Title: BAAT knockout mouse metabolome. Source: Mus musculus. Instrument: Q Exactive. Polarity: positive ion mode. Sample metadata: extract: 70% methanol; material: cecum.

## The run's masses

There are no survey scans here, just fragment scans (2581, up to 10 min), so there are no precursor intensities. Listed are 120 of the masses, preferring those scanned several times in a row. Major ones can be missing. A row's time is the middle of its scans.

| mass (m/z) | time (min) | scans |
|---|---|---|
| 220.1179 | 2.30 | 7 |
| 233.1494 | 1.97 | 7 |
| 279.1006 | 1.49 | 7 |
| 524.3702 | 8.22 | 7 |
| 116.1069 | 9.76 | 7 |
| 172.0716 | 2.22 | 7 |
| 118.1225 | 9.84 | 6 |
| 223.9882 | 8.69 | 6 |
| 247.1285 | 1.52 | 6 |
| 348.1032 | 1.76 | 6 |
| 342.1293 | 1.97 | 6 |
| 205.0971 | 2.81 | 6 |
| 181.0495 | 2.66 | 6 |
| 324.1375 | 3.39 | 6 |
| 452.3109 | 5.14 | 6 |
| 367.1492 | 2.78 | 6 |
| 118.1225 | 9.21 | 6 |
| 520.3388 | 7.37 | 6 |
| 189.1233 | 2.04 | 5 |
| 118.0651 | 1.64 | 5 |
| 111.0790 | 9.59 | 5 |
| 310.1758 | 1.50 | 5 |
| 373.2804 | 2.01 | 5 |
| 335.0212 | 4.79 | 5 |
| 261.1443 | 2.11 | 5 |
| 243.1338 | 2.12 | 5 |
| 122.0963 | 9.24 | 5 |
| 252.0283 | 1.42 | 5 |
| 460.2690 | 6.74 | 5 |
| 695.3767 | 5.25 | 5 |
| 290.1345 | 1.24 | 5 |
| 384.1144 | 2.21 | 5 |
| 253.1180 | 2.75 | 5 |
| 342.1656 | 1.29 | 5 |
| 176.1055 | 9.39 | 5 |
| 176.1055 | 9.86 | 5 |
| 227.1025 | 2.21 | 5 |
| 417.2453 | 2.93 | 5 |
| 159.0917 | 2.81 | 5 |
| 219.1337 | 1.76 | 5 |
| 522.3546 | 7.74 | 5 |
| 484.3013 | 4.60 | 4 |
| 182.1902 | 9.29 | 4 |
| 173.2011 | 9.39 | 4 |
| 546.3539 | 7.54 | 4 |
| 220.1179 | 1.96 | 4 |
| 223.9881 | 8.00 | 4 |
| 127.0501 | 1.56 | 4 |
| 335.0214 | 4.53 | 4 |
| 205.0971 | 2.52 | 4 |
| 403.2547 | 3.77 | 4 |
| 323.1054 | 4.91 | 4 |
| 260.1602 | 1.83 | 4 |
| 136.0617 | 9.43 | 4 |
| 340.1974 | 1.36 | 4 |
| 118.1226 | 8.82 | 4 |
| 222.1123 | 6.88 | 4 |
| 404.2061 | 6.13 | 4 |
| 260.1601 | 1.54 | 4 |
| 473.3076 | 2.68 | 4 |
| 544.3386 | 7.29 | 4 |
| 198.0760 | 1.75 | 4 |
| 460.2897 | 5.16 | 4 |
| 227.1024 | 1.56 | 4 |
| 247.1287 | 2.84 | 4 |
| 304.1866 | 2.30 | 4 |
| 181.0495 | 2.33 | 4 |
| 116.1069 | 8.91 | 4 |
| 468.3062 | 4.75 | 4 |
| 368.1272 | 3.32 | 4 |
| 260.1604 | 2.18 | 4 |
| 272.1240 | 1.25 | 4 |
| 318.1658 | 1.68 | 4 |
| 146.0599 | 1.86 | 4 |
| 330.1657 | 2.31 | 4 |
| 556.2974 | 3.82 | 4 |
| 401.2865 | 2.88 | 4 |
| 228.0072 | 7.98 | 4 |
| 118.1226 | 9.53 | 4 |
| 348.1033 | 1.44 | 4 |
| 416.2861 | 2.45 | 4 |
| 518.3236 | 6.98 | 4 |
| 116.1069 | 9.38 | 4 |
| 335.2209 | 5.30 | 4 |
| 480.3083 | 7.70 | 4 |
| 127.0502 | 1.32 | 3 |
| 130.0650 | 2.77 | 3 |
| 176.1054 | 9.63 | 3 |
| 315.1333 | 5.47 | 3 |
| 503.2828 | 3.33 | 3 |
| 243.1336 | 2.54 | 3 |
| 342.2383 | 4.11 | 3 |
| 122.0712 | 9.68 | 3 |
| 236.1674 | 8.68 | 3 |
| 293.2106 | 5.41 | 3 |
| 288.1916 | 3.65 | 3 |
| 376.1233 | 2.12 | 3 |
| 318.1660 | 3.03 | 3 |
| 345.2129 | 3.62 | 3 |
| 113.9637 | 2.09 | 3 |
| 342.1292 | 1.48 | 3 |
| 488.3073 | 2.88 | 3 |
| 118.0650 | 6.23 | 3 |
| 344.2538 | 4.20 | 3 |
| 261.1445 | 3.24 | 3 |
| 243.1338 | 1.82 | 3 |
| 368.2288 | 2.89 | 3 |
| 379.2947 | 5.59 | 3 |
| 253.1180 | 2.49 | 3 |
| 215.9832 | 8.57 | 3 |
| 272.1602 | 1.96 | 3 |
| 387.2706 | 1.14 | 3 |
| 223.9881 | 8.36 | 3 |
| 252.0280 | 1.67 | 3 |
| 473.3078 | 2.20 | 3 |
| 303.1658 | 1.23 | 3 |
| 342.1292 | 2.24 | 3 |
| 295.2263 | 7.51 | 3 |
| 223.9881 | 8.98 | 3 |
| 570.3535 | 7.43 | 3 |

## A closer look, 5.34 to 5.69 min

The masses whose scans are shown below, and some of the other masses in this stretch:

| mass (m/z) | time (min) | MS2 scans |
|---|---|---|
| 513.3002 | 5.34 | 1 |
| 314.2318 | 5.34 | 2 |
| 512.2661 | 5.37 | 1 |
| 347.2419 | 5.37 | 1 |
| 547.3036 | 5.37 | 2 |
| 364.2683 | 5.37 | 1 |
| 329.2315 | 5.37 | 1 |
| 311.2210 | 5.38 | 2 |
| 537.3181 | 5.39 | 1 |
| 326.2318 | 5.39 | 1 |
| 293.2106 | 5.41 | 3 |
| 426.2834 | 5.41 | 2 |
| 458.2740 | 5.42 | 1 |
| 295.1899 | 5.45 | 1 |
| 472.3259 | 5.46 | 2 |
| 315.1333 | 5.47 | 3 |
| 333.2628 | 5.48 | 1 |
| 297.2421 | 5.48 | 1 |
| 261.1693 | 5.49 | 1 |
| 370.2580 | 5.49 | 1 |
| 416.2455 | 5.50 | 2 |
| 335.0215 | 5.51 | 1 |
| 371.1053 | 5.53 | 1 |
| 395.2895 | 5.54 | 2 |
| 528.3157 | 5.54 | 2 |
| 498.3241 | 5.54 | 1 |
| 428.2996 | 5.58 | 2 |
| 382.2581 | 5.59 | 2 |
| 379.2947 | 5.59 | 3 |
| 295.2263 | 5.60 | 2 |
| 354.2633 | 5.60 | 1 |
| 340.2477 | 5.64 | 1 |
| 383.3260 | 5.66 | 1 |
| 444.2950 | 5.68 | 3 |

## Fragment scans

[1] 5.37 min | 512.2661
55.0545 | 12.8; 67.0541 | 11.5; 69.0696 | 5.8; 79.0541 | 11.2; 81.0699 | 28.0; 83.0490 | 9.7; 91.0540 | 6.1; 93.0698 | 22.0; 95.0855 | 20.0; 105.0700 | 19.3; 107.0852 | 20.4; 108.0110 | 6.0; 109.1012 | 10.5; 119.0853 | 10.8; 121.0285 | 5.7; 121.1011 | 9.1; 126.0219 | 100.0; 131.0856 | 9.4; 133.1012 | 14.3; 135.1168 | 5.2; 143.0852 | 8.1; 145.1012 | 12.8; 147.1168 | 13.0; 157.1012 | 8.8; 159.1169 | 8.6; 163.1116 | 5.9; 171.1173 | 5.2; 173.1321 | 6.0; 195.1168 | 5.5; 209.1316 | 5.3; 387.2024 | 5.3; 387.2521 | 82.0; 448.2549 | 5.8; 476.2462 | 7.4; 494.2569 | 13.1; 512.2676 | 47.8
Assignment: Ion C26H42NO7S+, likely [M+H]+ of C26H41NO7S; structure open. Likely class: Steroids and steroid derivatives.
Annotated peaks:
55.0545 C4H7+
67.0541 C5H7+
69.0696 C5H9+
79.0541 C6H7+
81.0699 C6H9+
83.0490 C5H7O+
91.0540 C7H7+
93.0698 C7H9+
95.0855 C7H11+
105.0700 C8H9+
107.0852 C8H11+
108.0110 C2H6NO2S+
109.1012 C8H13+
119.0853 C9H11+
121.0285 C7H5O2+
121.1011 C9H13+
126.0219 C2H8NO3S+
131.0856 C10H11+
133.1012 C10H13+
135.1168 C10H15+
143.0852 C11H11+
145.1012 C11H13+
147.1168 C11H15+
157.1012 C12H13+
159.1169 C12H15+
163.1116 C11H15O+
171.1173 C13H15+
173.1321 C13H17+
195.1168 C15H15+
209.1316 C16H17+
387.2521 C24H35O4+
476.2462 C26H38NO5S+ loss of 2 H2O
494.2569 C26H40NO6S+ loss of H2O
512.2676 C26H42NO7S+ (precursor)

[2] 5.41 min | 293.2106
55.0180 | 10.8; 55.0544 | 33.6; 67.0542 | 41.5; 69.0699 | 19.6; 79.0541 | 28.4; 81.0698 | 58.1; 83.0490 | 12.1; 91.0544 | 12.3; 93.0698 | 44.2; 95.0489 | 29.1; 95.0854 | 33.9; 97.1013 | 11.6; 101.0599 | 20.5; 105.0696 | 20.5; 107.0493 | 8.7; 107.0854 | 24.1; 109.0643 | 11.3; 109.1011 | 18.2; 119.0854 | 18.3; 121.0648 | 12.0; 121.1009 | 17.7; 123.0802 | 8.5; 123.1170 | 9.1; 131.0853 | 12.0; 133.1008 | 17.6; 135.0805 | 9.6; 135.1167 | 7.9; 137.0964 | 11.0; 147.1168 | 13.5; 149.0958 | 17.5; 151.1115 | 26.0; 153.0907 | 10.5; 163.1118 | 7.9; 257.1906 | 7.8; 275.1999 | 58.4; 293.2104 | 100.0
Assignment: Ion formula C18H29O3+; adduct and structure open. Likely class: Fatty Acyls.
Annotated peaks:
55.0180 C3H3O+
55.0544 C4H7+
67.0542 C5H7+
69.0699 C5H9+
79.0541 C6H7+
81.0698 C6H9+
83.0490 C5H7O+
91.0544 C7H7+
93.0698 C7H9+
95.0489 C6H7O+
95.0854 C7H11+
97.1013 C7H13+
101.0599 C5H9O2+
105.0696 C8H9+
107.0493 C7H7O+
107.0854 C8H11+
109.0643 C7H9O+
109.1011 C8H13+
119.0854 C9H11+
121.0648 C8H9O+
121.1009 C9H13+
123.0802 C8H11O+
123.1170 C9H15+
131.0853 C10H11+
133.1008 C10H13+
135.0805 C9H11O+
135.1167 C10H15+
137.0964 C9H13O+
147.1168 C11H15+
149.0958 C10H13O+
151.1115 C10H15O+
153.0907 C9H13O2+
163.1118 C11H15O+
257.1906 C18H25O+ loss of 2 H2O
275.1999 C18H27O2+ loss of H2O
293.2104 C18H29O3+ (precursor)

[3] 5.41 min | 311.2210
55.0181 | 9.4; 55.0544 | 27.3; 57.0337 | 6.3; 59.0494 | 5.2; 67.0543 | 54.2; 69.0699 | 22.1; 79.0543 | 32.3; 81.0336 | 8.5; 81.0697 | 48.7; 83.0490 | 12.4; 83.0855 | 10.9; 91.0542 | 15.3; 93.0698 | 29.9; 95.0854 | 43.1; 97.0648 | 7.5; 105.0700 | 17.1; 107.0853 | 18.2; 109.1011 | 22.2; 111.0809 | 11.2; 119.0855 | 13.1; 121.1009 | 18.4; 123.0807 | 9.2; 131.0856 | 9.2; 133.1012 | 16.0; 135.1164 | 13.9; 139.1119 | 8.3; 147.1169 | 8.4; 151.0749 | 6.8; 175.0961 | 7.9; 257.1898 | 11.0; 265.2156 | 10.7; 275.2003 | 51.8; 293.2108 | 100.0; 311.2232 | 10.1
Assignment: Ion formula C18H31O4+; adduct and structure open. Likely class: Fatty Acyls.
Annotated peaks:
55.0181 C3H3O+
55.0544 C4H7+
57.0337 C3H5O+
59.0494 C3H7O+
67.0543 C5H7+
69.0699 C5H9+
79.0543 C6H7+
81.0336 C5H5O+
81.0697 C6H9+
83.0490 C5H7O+
83.0855 C6H11+
91.0542 C7H7+
93.0698 C7H9+
95.0854 C7H11+
97.0648 C6H9O+
105.0700 C8H9+
107.0853 C8H11+
109.1011 C8H13+
111.0809 C7H11O+
119.0855 C9H11+
121.1009 C9H13+
123.0807 C8H11O+
131.0856 C10H11+
133.1012 C10H13+
135.1164 C10H15+
139.1119 C9H15O+
147.1169 C11H15+
151.0749 C9H11O2+
175.0961 C8H15O4+
257.1898 C18H25O+ loss of 3 H2O
265.2156 C17H29O2+ loss of CH2O2
275.2003 C18H27O2+ loss of 2 H2O
293.2108 C18H29O3+ loss of H2O
311.2232 C18H31O4+ (precursor)

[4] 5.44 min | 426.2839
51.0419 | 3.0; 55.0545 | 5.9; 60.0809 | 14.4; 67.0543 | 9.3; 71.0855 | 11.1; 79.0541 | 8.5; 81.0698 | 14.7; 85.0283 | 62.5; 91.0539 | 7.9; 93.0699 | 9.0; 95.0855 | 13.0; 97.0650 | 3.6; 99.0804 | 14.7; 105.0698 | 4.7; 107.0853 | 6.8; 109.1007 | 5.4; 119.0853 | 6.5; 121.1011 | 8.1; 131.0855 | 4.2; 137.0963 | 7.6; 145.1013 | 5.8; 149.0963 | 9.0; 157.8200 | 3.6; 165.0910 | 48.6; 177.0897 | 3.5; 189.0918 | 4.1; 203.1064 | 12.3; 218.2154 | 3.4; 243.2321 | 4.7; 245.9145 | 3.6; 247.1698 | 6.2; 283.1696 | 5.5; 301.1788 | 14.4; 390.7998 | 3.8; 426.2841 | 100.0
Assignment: Fragments are those of a acylcarnitine. Mass fits CAR 16:3;O2, C23H39NO6, as [M+H]+.
Annotated peaks:
55.0545 C4H7+
60.0809 C3H10N+
67.0543 C5H7+
71.0855 C5H11+
79.0541 C6H7+
81.0698 C6H9+
85.0283 C4H5O2+
91.0539 C7H7+
93.0699 C7H9+
95.0855 C7H11+
97.0650 C6H9O+
99.0804 C6H11O+
105.0698 C8H9+
107.0853 C8H11+
109.1007 C8H13+
119.0853 C9H11+
121.1011 C9H13+
131.0855 C10H11+
137.0963 C9H13O+
145.1013 C11H13+
149.0963 C10H13O+
165.0910 C10H13O2+
189.0918 C12H13O2+
203.1064 C13H15O2+
243.2321 C15H31O2+
247.1698 C16H23O2+
426.2841 C23H40NO6+ (precursor)

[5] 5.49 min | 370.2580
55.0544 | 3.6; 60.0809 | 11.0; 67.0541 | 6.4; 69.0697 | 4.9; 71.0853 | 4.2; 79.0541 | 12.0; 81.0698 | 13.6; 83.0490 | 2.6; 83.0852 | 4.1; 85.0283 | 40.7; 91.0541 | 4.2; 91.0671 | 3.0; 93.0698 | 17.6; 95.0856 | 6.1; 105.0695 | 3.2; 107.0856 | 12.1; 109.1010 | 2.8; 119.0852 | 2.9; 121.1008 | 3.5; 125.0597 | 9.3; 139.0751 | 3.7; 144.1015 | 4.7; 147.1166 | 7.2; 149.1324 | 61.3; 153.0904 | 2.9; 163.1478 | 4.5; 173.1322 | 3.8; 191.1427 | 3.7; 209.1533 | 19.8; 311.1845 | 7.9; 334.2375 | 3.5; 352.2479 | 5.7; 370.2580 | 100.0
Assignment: Lipid: CAR 13:2;O (C20H35NO5, [M+H]+).
Annotated peaks:
55.0544 C4H7+
60.0809 C3H10N+
67.0541 C5H7+
69.0697 C5H9+
71.0853 C5H11+
79.0541 C6H7+
81.0698 C6H9+
83.0490 C5H7O+
83.0852 C6H11+
85.0283 C4H5O2+
91.0541 C7H7+
93.0698 C7H9+
95.0856 C7H11+
105.0695 C8H9+
107.0856 C8H11+
109.1010 C8H13+
119.0852 C9H11+
121.1008 C9H13+
125.0597 C7H9O2+
139.0751 C8H11O2+
144.1015 C7H14NO2+
147.1166 C11H15+
149.1324 C11H17+
153.0904 C9H13O2+
163.1478 C12H19+
173.1322 C13H17+
191.1427 C13H19O+
209.1533 C13H21O2+
311.1845 C17H27O5+ loss of C3H9N
334.2375 C20H32NO3+ loss of 2 H2O
352.2479 C20H34NO4+ loss of H2O
370.2580 C20H36NO5+ (precursor)

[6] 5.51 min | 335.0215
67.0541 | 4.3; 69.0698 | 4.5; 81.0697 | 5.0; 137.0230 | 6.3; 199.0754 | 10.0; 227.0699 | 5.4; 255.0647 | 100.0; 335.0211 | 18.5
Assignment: Ion C15H11O7S+, likely [M+H]+ of C15H10O7S; structure open. Likely class: Isoflavonoids.
Annotated peaks:
137.0230 C7H5O3+
199.0754 C13H11O2+
227.0699 C14H11O3+
255.0647 C15H11O4+ loss of SO3
335.0211 C15H11O7S+ (precursor)
Structure candidates for C15H10O7S [M+H]+, most likely first:
[3-(4-hydroxyphenyl)-4-oxochromen-7-yl] hydrogen sulfate, O=c1c(-c2ccc(O)cc2)coc2cc(OS(=O)(=O)O)ccc12, p=0.19
Daidzein 4'-sulfate, O=c1c(-c2ccc(OS(=O)(=O)O)cc2)coc2cc(O)ccc12, p=0.12
something else, p=0.69

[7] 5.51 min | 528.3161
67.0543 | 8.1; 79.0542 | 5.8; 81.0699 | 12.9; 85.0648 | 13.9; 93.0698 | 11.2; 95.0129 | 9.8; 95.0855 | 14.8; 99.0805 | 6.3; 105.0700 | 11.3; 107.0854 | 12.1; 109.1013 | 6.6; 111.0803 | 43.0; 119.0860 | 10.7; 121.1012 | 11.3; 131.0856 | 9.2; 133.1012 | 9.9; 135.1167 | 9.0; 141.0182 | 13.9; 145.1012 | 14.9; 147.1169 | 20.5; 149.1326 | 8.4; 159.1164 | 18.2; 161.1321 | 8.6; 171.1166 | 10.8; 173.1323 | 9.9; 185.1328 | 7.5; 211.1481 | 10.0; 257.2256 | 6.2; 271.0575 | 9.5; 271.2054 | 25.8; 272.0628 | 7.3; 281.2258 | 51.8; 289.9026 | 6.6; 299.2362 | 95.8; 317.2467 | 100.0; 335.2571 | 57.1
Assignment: Ion C27H46NO9+, likely [M+NH4]+ of C27H42O9; structure open. Likely class: Steroids and steroid derivatives.
Annotated peaks:
67.0543 C5H7+
79.0542 C6H7+
81.0699 C6H9+
85.0648 C5H9O+
93.0698 C7H9+
95.0129 C5H3O2+
95.0855 C7H11+
99.0805 C6H11O+
105.0700 C8H9+
107.0854 C8H11+
109.1013 C8H13+
111.0803 C7H11O+
119.0860 C9H11+
121.1012 C9H13+
131.0856 C10H11+
133.1012 C10H13+
135.1167 C10H15+
141.0182 C6H5O4+
145.1012 C11H13+
147.1169 C11H15+
149.1326 C11H17+
159.1164 C12H15+
161.1321 C12H17+
171.1166 C13H15+
173.1323 C13H17+
185.1328 C14H17+
211.1481 C16H19+
257.2256 C19H29+
271.2054 C19H27O+
281.2258 C21H29+
299.2362 C21H31O+
317.2467 C21H33O2+
335.2571 C21H35O3+

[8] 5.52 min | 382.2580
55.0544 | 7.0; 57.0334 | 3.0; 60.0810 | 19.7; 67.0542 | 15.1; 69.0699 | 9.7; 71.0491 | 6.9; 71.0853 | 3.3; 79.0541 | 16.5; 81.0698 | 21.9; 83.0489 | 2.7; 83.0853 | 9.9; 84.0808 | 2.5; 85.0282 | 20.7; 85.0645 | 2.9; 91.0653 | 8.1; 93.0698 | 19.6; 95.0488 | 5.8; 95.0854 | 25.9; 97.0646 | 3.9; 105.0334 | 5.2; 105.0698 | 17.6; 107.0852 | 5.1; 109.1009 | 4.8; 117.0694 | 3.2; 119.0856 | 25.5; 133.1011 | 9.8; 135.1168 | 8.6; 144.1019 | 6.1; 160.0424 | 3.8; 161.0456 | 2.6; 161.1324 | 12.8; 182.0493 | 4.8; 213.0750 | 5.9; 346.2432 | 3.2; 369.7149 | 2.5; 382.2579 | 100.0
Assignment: acylcarnitine; CAR 14:3;O; C21H35NO5; [M+H]+.
Annotated peaks:
55.0544 C4H7+
57.0334 C3H5O+
60.0810 C3H10N+
67.0542 C5H7+
69.0699 C5H9+
71.0491 C4H7O+
71.0853 C5H11+
79.0541 C6H7+
81.0698 C6H9+
83.0489 C5H7O+
83.0853 C6H11+
84.0808 C5H10N+
85.0282 C4H5O2+
85.0645 C5H9O+
93.0698 C7H9+
95.0488 C6H7O+
95.0854 C7H11+
97.0646 C6H9O+
105.0334 C7H5O+
105.0698 C8H9+
107.0852 C8H11+
109.1009 C8H13+
117.0694 C9H9+
119.0856 C9H11+
133.1011 C10H13+
135.1168 C10H15+
144.1019 C7H14NO2+
161.1324 C12H17+
213.0750 C10H13O5+
382.2579 C21H36NO5+ (precursor)

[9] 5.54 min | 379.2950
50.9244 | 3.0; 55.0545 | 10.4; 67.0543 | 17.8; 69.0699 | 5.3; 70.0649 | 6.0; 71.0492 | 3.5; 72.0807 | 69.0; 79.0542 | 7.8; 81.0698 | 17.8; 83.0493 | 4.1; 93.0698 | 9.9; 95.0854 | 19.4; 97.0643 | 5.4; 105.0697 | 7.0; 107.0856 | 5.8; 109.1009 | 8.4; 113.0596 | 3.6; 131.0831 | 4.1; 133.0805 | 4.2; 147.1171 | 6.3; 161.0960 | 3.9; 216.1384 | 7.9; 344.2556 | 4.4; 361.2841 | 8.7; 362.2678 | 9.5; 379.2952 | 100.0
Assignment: Ion formula C22H39N2O3+; adduct and structure open.
Annotated peaks:
55.0545 C4H7+
67.0543 C5H7+
69.0699 C5H9+
70.0649 C4H8N+
71.0492 C4H7O+
72.0807 C4H10N+
79.0542 C6H7+
81.0698 C6H9+
83.0493 C5H7O+
93.0698 C7H9+
95.0854 C7H11+
97.0643 C6H9O+
105.0697 C8H9+
107.0856 C8H11+
109.1009 C8H13+
113.0596 C6H9O2+
147.1171 C11H15+
161.0960 C11H13O+
361.2841 C22H37N2O2+ loss of H2O
362.2678 C22H36NO3+ loss of NH3
379.2952 C22H39N2O3+ (precursor)

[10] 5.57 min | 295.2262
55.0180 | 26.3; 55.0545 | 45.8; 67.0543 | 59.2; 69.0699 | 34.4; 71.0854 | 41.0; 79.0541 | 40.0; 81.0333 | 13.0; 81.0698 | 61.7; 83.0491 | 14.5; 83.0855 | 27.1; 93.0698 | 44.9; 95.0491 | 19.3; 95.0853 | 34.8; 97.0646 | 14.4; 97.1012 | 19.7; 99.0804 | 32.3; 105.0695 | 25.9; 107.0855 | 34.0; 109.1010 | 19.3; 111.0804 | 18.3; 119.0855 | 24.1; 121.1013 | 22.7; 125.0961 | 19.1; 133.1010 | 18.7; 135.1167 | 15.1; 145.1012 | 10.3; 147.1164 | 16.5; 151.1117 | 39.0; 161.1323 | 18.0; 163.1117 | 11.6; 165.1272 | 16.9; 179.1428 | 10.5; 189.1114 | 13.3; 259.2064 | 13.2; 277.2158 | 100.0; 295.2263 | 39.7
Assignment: Ion formula C18H31O3+; adduct and structure open.
Annotated peaks:
55.0180 C3H3O+
55.0545 C4H7+
67.0543 C5H7+
69.0699 C5H9+
71.0854 C5H11+
79.0541 C6H7+
81.0333 C5H5O+
81.0698 C6H9+
83.0491 C5H7O+
83.0855 C6H11+
93.0698 C7H9+
95.0491 C6H7O+
95.0853 C7H11+
97.0646 C6H9O+
97.1012 C7H13+
99.0804 C6H11O+
105.0695 C8H9+
107.0855 C8H11+
109.1010 C8H13+
111.0804 C7H11O+
119.0855 C9H11+
121.1013 C9H13+
125.0961 C8H13O+
133.1010 C10H13+
135.1167 C10H15+
145.1012 C11H13+
147.1164 C11H15+
151.1117 C10H15O+
161.1323 C12H17+
163.1117 C11H15O+
165.1272 C11H17O+
179.1428 C12H19O+
259.2064 C18H27O+ loss of 2 H2O
277.2158 C18H29O2+ loss of H2O
295.2263 C18H31O3+ (precursor)

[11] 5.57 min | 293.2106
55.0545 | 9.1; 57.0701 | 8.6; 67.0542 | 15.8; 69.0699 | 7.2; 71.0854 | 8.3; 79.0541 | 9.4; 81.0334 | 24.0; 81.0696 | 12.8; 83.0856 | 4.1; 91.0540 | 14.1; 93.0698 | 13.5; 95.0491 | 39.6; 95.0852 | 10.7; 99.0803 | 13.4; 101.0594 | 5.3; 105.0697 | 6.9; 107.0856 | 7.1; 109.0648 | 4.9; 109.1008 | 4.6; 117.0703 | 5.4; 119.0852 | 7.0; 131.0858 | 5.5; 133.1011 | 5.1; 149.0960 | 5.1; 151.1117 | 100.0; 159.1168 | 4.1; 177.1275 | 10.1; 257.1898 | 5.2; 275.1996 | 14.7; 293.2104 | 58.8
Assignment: Level 3: related to FA 18:3;O, with -H2 (-2.0157 Da). So [M+H]+ of C18H28O3. The link is tentative.
Annotated peaks:
55.0545 C4H7+
57.0701 C4H9+
67.0542 C5H7+
69.0699 C5H9+
71.0854 C5H11+
79.0541 C6H7+
81.0334 C5H5O+
81.0696 C6H9+
83.0856 C6H11+
91.0540 C7H7+
93.0698 C7H9+
95.0491 C6H7O+
95.0852 C7H11+
99.0803 C6H11O+
105.0697 C8H9+
107.0856 C8H11+
109.0648 C7H9O+
109.1008 C8H13+
117.0703 C9H9+
119.0852 C9H11+
131.0858 C10H11+
133.1011 C10H13+
149.0960 C10H13O+
151.1117 C10H15O+
159.1168 C12H15+
177.1275 C12H17O+
257.1898 C18H25O+ loss of 2 H2O
275.1996 C18H27O2+ loss of H2O
293.2104 C18H29O3+ (precursor)

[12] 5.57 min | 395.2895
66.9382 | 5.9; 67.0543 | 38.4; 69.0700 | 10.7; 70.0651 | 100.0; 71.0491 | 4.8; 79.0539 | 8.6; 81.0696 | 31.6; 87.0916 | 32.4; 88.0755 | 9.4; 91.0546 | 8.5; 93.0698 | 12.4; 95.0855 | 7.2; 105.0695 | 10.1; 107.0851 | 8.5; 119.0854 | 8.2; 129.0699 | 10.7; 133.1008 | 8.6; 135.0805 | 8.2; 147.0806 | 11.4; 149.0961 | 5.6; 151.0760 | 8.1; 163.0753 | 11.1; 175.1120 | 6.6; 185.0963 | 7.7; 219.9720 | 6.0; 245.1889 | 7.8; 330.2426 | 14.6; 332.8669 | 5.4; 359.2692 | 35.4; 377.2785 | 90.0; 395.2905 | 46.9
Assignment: Ion formula C22H39N2O4+; adduct and structure open.
Annotated peaks:
67.0543 C5H7+
69.0700 C5H9+
70.0651 C4H8N+
71.0491 C4H7O+
79.0539 C6H7+
81.0696 C6H9+
87.0916 C4H11N2+
88.0755 C4H10NO+
91.0546 C7H7+
93.0698 C7H9+
95.0855 C7H11+
105.0695 C8H9+
107.0851 C8H11+
119.0854 C9H11+
129.0699 C10H9+
133.1008 C10H13+
135.0805 C9H11O+
147.0806 C10H11O+
149.0961 C10H13O+
151.0760 C9H11O2+
163.0753 C10H11O2+
175.1120 C12H15O+
185.0963 C13H13O+
245.1889 C17H25O+
330.2426 C21H32NO2+
359.2692 C22H35N2O2+ loss of 2 H2O
377.2785 C22H37N2O3+ loss of H2O
395.2905 C22H39N2O4+ (precursor)

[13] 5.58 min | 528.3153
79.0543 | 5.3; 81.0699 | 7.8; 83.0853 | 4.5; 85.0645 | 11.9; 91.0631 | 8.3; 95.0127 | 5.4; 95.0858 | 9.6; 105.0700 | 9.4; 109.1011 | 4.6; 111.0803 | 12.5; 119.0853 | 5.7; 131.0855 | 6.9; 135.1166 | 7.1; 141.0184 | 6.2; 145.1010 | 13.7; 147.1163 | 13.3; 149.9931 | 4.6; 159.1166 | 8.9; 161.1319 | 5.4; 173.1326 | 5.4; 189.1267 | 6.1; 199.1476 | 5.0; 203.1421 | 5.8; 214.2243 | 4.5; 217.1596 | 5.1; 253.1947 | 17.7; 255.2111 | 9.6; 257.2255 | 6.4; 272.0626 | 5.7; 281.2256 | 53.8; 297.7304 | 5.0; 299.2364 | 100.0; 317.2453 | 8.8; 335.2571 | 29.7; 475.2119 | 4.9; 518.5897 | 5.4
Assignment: Ion C27H46NO9+, likely [M+NH4]+ of C27H42O9; structure open.
Annotated peaks:
79.0543 C6H7+
81.0699 C6H9+
83.0853 C6H11+
85.0645 C5H9O+
95.0127 C5H3O2+
95.0858 C7H11+
105.0700 C8H9+
109.1011 C8H13+
111.0803 C7H11O+
119.0853 C9H11+
131.0855 C10H11+
135.1166 C10H15+
141.0184 C6H5O4+
145.1010 C11H13+
147.1163 C11H15+
159.1166 C12H15+
161.1319 C12H17+
173.1326 C13H17+
189.1267 C13H17O+
199.1476 C15H19+
203.1421 C14H19O+
253.1947 C19H25+
255.2111 C19H27+
257.2255 C19H29+
281.2256 C21H29+
299.2364 C21H31O+
335.2571 C21H35O3+

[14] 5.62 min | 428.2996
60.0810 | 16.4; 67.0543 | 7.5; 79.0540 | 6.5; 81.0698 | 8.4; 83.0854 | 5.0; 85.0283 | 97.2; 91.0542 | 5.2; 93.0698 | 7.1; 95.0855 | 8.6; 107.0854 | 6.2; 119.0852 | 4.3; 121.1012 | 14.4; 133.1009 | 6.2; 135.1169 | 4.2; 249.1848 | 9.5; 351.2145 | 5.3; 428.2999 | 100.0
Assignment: Fragments are those of a acylcarnitine. Mass fits CAR 16:2;O2, C23H41NO6, as [M+H]+.
Annotated peaks:
60.0810 C3H10N+
67.0543 C5H7+
79.0540 C6H7+
81.0698 C6H9+
83.0854 C6H11+
85.0283 C4H5O2+
91.0542 C7H7+
93.0698 C7H9+
95.0855 C7H11+
107.0854 C8H11+
119.0852 C9H11+
121.1012 C9H13+
133.1009 C10H13+
135.1169 C10H15+
249.1848 C16H25O2+
428.2999 C23H42NO6+ (precursor)

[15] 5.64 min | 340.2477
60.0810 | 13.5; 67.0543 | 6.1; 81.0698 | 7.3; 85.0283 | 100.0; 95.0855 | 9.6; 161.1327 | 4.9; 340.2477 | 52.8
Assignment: Probably CAR 12:2, C19H33NO4, as [M+H]+.
Annotated peaks:
60.0810 C3H10N+
67.0543 C5H7+
81.0698 C6H9+
85.0283 C4H5O2+
95.0855 C7H11+
161.1327 C12H17+
340.2477 C19H34NO4+ (precursor)

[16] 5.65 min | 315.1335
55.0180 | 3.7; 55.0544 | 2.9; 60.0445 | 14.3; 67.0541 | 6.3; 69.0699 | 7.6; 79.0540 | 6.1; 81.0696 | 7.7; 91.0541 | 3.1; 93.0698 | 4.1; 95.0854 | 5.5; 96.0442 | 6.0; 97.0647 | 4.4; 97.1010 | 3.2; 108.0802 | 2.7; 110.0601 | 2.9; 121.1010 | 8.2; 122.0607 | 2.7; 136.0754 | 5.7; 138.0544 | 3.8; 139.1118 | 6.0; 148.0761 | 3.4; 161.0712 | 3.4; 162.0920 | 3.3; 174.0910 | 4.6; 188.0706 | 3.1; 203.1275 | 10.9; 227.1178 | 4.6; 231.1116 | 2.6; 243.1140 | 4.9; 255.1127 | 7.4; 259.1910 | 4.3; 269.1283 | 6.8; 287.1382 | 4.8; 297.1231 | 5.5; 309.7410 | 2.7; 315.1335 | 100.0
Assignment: Ion formula C17H19N2O4+; adduct and structure open.
Annotated peaks:
55.0180 C3H3O+
55.0544 C4H7+
60.0445 C2H6NO+
67.0541 C5H7+
69.0699 C5H9+
79.0540 C6H7+
81.0696 C6H9+
91.0541 C7H7+
93.0698 C7H9+
95.0854 C7H11+
96.0442 C5H6NO+
97.0647 C6H9O+
97.1010 C7H13+
108.0802 C7H10N+
110.0601 C6H8NO+
121.1010 C9H13+
122.0607 C7H8NO+
136.0754 C8H10NO+
138.0544 C7H8NO2+
139.1118 C9H15O+
148.0761 C9H10NO+
161.0712 C9H9N2O+
162.0920 C10H12NO+
174.0910 C11H12NO+
188.0706 C11H10NO2+
227.1178 C14H15N2O+ loss of C3H4O3
231.1116 C13H15N2O2+ loss of C4H4O2
255.1127 C15H15N2O2+ loss of C2H4O2
269.1283 C16H17N2O2+ loss of CH2O2
287.1382 C16H19N2O3+ loss of CO
297.1231 C17H17N2O3+ loss of H2O
315.1335 C17H19N2O4+ (precursor)

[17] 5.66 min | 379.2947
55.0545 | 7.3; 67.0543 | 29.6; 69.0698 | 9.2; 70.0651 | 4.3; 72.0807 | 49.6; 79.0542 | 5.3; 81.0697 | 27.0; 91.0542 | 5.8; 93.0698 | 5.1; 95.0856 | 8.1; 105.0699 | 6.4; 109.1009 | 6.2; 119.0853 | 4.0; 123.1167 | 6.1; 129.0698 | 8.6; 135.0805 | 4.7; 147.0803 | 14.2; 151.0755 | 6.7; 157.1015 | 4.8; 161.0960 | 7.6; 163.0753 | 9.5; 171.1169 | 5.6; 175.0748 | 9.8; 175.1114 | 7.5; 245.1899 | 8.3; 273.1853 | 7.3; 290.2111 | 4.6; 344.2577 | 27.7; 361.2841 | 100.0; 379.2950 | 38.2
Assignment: Ion C22H39N2O3+, likely [M+H]+ of C22H38N2O3; structure open.
Annotated peaks:
55.0545 C4H7+
67.0543 C5H7+
69.0698 C5H9+
70.0651 C4H8N+
72.0807 C4H10N+
79.0542 C6H7+
81.0697 C6H9+
91.0542 C7H7+
93.0698 C7H9+
95.0856 C7H11+
105.0699 C8H9+
109.1009 C8H13+
119.0853 C9H11+
123.1167 C9H15+
129.0698 C10H9+
135.0805 C9H11O+
147.0803 C10H11O+
151.0755 C9H11O2+
157.1015 C12H13+
161.0960 C11H13O+
163.0753 C10H11O2+
171.1169 C13H15+
175.0748 C11H11O2+
175.1114 C12H15O+
245.1899 C17H25O+
290.2111 C18H28NO2+ loss of C4H11NO
344.2577 C22H34NO2+ loss of H2O + NH3
361.2841 C22H37N2O2+ loss of H2O
379.2950 C22H39N2O3+ (precursor)

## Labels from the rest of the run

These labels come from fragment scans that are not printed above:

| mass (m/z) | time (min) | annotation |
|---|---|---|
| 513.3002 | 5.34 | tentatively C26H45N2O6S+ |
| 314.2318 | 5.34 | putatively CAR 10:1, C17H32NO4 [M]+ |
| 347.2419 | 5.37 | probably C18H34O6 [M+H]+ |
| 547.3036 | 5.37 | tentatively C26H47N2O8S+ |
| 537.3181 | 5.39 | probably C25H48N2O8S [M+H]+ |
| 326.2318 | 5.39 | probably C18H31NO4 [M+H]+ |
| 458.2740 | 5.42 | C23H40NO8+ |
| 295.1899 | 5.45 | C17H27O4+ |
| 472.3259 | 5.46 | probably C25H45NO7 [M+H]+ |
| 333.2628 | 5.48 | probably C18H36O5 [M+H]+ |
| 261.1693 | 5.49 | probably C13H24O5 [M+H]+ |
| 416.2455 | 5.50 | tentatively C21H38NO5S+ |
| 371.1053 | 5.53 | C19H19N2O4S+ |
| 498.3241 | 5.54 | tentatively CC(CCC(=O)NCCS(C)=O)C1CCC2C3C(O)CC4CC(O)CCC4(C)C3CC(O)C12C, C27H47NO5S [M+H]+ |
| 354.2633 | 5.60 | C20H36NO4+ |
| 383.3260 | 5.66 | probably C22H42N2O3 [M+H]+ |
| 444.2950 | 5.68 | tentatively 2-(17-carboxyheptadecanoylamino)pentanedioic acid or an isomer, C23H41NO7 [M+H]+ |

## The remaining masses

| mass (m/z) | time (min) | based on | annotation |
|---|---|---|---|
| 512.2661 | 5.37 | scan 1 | probably C26H41NO7S [M+H]+ |
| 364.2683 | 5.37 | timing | probably [M+NH4]+ of the molecule that gives 347.2419 (C18H34O6) |
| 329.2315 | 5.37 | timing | probably [M+H-H2O]+ of the molecule that gives 347.2419 (C18H34O6) |
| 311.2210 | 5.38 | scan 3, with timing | probably [M+H-2H2O]+ of the molecule that gives 347.2419 (C18H34O6) |
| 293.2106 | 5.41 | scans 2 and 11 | probably C18H28O3 [M+H]+ |
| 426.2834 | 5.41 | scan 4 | CAR 16:3;O2, C23H39NO6 [M+H]+ |
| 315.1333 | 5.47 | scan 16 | C17H19N2O4+ |
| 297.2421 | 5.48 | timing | probably [M+H-2H2O]+ of the molecule that gives 333.2628 (C18H36O5) |
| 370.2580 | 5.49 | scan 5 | CAR 13:2;O, C20H35NO5 [M+H]+ |
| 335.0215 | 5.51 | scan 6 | probably C15H10O7S [M+H]+ |
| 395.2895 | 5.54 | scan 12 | C22H39N2O4+ |
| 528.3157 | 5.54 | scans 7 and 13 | probably C27H42O9 [M+NH4]+ |
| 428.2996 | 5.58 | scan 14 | CAR 16:2;O2, C23H41NO6 [M+H]+ |
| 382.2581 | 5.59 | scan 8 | CAR 14:3;O, C21H35NO5 [M+H]+ |
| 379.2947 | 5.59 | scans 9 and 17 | probably C22H38N2O3 [M+H]+ |
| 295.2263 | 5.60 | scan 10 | C18H31O3+ |
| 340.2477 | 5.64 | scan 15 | likely CAR 12:2, C19H33NO4 [M+H]+ |

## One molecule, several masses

- At 5.37 min, 4 masses probably come from one molecule, C18H34O6: 347.2419 [M+H]+, 364.2683 [M+NH4]+, 329.2315 [M+H-H2O]+ and 311.2210 [M+H-2H2O]+.
- At 5.48 min, 2 masses probably come from one molecule, C18H36O5: 333.2628 [M+H]+ and 297.2421 [M+H-2H2O]+.